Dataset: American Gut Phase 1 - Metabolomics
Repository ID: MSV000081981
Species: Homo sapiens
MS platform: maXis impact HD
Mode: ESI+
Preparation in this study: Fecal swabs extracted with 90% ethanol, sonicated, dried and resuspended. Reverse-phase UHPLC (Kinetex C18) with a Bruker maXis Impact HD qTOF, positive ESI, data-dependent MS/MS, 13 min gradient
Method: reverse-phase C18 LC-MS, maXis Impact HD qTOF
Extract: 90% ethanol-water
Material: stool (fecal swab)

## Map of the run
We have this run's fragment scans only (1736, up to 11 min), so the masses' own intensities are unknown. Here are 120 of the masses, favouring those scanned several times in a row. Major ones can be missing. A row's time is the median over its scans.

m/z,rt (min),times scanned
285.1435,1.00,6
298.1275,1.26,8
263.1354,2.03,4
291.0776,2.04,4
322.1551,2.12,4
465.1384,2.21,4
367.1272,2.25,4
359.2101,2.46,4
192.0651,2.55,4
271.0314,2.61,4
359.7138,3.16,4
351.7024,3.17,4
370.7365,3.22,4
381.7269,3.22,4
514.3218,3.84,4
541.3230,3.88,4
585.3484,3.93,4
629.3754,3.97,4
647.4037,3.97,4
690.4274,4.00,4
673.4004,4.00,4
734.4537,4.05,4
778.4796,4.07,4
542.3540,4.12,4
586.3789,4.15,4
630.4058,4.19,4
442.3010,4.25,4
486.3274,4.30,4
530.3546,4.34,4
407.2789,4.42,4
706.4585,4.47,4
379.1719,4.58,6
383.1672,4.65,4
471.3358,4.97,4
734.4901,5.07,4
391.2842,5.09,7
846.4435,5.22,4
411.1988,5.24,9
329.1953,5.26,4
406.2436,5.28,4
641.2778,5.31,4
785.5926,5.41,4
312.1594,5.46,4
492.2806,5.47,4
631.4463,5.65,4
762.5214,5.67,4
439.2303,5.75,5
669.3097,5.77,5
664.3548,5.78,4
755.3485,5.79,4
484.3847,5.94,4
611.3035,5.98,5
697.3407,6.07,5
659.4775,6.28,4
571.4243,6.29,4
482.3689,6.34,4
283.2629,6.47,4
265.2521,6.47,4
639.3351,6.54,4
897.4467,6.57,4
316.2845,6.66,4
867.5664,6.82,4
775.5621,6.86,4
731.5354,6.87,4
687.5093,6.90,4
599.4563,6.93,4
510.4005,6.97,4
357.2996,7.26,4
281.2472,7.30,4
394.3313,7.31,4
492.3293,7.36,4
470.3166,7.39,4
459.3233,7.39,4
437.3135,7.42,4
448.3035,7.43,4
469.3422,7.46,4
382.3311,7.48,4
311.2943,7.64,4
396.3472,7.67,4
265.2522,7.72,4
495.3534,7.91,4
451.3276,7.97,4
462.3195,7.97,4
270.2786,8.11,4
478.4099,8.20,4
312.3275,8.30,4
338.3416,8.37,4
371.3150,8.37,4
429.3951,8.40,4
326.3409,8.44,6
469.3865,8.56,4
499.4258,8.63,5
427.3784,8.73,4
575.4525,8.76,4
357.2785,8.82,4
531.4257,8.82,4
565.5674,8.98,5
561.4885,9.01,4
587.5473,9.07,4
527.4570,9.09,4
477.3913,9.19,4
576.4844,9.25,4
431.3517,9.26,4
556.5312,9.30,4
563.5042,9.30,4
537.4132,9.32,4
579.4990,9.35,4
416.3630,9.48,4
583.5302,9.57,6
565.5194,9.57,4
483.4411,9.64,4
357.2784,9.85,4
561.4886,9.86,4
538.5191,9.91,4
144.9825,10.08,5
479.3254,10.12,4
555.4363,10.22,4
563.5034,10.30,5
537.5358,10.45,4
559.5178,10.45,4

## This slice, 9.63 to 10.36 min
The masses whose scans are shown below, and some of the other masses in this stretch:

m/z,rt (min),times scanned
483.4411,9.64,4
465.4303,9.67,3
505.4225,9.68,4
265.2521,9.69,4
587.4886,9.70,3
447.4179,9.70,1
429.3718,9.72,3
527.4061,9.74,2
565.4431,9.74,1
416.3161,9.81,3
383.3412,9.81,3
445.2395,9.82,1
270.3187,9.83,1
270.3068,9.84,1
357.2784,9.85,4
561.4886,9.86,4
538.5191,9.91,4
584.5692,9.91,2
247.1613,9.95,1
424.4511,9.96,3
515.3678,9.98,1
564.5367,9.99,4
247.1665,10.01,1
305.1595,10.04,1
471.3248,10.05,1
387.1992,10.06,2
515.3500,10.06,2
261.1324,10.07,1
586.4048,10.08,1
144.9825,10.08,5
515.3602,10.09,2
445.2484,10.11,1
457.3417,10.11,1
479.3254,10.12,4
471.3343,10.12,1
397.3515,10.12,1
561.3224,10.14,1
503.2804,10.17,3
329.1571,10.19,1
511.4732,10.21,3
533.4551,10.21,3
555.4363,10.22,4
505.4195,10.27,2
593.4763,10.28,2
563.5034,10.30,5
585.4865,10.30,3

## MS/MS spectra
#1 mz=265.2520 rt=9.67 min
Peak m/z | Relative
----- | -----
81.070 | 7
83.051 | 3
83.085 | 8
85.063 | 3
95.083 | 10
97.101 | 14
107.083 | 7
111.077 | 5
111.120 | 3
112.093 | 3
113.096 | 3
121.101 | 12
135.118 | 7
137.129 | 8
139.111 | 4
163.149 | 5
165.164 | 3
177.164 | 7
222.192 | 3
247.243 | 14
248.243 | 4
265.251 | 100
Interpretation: Composition C18H33O+; not identified further. This scan alone may not settle the call.

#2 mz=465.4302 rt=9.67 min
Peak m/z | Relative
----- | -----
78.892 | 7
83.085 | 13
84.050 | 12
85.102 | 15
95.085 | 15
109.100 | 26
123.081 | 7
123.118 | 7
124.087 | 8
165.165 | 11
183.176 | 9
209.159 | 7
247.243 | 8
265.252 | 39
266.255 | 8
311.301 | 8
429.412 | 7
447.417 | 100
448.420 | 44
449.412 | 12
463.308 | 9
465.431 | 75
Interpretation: Composition C30H57O3+; not identified further.

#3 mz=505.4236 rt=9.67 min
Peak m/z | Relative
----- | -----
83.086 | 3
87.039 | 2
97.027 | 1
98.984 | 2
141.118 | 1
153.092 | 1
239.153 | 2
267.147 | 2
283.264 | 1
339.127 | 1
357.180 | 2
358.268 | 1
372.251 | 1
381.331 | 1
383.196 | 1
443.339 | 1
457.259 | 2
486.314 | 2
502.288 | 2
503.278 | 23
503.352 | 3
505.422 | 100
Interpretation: Tentative composition C30H58NaO4+. This ion alone may not settle the call.

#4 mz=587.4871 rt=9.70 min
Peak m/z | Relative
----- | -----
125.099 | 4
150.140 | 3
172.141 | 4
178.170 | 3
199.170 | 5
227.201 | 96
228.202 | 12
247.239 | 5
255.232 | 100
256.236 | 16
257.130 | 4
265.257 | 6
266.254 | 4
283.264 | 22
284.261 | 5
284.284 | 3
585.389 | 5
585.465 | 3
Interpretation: Tentative composition C34H67O7+. This scan alone may not settle the call.
Assigned peaks: 227.201 C14H27O2+ | 255.232 C16H31O2+ | 283.264 C18H35O2+

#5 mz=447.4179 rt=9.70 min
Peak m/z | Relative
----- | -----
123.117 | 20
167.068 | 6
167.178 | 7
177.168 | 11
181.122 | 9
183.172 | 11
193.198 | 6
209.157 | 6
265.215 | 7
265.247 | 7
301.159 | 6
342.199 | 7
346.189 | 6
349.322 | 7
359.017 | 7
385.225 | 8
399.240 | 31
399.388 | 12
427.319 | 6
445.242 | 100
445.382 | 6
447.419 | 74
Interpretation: Tentative composition C30H55O2+. This ion alone may not settle the call. Much of the strong signal is not assigned to this ion.

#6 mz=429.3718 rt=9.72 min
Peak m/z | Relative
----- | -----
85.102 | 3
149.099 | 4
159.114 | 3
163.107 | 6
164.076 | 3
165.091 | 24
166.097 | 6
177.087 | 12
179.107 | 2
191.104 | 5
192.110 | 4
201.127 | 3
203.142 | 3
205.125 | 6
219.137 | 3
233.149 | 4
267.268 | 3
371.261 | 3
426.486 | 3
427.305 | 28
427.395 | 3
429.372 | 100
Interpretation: Composition C29H49O2+; not identified further.

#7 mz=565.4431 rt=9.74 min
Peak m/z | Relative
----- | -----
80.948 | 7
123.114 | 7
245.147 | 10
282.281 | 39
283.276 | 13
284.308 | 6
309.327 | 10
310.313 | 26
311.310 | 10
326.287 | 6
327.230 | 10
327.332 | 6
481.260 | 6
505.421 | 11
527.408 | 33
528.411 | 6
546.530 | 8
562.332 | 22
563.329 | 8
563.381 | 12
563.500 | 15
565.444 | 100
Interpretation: Tentative composition C32H62NaO6+. This ion alone may not settle the call.

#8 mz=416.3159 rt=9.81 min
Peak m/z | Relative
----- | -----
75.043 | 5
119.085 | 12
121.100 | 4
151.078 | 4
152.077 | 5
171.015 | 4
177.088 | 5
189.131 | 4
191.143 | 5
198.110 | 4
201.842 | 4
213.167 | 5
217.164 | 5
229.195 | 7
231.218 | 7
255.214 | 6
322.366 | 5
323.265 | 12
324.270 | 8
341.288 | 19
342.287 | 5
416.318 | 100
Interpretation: Unassigned.

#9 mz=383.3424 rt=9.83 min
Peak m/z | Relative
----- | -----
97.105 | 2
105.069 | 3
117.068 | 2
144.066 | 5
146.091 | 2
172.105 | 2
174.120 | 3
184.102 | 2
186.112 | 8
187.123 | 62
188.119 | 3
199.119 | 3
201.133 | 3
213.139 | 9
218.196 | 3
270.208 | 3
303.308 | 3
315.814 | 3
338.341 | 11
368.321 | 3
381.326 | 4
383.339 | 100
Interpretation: Tentative composition C26H43N2+.
Assigned peaks: 105.069 C8H9+ | 187.123 C12H15N2+ | 213.139 C14H17N2+ | 383.339 C26H43N2+ precursor

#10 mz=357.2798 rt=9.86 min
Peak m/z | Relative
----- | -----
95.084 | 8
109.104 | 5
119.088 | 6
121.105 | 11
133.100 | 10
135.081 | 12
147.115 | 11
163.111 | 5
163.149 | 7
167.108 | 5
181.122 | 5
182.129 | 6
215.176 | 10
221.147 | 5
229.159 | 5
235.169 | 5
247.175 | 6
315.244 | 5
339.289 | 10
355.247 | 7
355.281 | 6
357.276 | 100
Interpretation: Tentative composition C24H37O2+.

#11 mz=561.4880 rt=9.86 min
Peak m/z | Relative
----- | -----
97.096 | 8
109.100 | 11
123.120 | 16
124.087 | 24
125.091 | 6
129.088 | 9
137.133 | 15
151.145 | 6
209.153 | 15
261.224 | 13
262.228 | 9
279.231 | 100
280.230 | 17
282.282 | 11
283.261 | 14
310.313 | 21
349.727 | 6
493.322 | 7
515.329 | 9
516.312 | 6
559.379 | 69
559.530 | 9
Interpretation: Tentative composition C36H65O4+.

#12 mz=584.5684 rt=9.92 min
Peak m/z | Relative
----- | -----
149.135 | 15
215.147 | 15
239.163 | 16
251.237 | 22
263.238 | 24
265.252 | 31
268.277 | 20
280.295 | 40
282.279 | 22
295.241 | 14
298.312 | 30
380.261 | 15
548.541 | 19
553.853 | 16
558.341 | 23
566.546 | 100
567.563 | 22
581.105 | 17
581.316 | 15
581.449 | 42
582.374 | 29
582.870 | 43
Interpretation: Unknown.

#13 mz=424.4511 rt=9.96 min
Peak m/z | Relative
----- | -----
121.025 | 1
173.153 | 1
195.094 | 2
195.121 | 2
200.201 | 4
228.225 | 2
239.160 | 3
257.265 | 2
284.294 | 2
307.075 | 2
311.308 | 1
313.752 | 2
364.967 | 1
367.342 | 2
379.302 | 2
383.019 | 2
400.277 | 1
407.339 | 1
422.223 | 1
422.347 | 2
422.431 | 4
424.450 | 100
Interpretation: Tentative composition C28H58NO+.

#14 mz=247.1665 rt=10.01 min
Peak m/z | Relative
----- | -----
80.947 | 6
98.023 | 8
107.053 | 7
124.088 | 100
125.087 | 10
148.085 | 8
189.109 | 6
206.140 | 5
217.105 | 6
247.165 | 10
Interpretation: Tentative composition C12H19N6+. This scan alone may not settle the call.

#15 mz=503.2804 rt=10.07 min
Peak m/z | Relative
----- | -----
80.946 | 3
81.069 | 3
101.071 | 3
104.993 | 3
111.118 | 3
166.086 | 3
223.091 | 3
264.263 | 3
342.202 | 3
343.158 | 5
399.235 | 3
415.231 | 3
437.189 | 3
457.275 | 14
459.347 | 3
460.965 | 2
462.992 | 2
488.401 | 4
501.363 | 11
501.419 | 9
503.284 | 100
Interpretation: Precursor loses CH2O2 to 457.275. By mass alone: 166.086 C9H12NO2+, 101.071 C4H9N2O+.

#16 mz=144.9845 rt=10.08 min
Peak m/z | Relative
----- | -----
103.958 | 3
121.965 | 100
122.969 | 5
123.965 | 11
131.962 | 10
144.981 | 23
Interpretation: Reads as inorganic or metal-containing ion. This scan alone may not settle the call.

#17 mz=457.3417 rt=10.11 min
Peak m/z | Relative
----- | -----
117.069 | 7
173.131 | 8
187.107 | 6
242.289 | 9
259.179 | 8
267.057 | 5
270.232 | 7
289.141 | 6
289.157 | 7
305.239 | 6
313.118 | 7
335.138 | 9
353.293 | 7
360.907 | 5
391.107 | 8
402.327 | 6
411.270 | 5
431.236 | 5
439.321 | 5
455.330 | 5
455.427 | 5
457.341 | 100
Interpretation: Tentative composition C28H45N2O3+. This scan alone may not settle the call.

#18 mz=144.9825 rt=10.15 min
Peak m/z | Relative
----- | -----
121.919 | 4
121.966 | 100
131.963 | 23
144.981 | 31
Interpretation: Tentative composition C5H2N2NaS+. This scan alone may not settle the call. Much of the strong signal is not assigned to this ion.

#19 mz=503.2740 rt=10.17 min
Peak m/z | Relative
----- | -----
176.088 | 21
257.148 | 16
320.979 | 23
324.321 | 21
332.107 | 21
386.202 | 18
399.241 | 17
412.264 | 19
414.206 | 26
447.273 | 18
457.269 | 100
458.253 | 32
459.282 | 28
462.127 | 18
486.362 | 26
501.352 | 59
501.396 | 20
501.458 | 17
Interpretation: Precursor loses CH3NO to 458.253, CH2O2 to 457.269.

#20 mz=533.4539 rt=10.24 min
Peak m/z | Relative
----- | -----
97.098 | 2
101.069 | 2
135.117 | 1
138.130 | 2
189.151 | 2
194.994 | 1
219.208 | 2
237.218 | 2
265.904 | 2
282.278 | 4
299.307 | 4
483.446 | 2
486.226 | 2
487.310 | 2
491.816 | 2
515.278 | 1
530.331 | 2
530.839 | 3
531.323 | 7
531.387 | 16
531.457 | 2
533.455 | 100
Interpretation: Tentative composition C32H62NaO4+. This ion alone may not settle the call.

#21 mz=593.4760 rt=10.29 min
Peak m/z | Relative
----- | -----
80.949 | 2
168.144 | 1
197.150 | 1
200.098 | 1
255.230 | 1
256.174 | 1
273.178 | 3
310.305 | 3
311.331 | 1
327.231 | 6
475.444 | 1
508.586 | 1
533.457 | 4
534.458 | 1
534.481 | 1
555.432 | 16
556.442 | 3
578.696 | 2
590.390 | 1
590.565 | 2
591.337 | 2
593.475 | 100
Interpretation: Tentative composition C36H65O6+. This scan alone may not settle the call.

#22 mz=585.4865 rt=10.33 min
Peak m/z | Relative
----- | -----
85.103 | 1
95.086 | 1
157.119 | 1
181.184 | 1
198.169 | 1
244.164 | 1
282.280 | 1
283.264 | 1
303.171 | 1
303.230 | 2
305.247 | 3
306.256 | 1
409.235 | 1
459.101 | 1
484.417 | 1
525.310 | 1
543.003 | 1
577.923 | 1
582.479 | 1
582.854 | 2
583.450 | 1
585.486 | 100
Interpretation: Tentative composition C38H65O4+.

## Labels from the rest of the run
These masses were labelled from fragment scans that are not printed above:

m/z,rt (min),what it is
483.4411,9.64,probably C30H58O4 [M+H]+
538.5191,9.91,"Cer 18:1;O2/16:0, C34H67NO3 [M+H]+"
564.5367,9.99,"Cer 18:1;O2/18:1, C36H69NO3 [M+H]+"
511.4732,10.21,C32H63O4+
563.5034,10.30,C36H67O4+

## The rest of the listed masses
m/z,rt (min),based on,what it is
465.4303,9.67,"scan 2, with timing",probably [M+H-H2O]+ of the molecule that gives 483.4411 (C30H58O4)
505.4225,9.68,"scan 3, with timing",probably [M+Na]+ of the molecule that gives 483.4411 (C30H58O4)
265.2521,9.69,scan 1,probably C18H33O+
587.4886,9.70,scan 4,tentatively C34H67O7+
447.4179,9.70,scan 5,tentatively C30H55O2+ (the spectrum may be mixed)
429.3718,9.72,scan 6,probably C29H49O2+
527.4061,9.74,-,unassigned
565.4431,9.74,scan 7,tentatively C32H62NaO6+
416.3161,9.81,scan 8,unassigned
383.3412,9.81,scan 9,tentatively C26H43N2+
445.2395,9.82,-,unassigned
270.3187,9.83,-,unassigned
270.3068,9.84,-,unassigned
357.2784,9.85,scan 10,tentatively C24H37O2+
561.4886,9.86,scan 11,tentatively C36H65O4+
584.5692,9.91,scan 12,unassigned
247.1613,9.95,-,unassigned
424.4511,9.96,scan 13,tentatively C28H58NO+
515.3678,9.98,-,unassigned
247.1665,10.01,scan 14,tentatively C12H19N6+
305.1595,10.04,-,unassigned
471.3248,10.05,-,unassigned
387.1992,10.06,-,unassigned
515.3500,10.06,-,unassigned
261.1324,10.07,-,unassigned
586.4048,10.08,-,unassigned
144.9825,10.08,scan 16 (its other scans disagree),probably an inorganic or metal-containing ion
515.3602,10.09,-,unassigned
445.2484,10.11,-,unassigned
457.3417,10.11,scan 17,tentatively C28H45N2O3+
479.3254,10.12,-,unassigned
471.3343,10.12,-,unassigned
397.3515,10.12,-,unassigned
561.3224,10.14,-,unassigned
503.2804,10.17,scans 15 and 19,unassigned
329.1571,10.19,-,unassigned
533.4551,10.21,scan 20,tentatively C32H62NaO4+
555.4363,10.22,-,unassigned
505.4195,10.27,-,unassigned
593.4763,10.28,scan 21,tentatively C36H65O6+
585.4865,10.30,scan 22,tentatively C38H65O4+

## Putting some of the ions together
- At 9.64 min, 3 masses probably come from one molecule, C30H58O4: 483.4411 [M+H]+, 505.4225 [M+Na]+ and 465.4303 [M+H-H2O]+.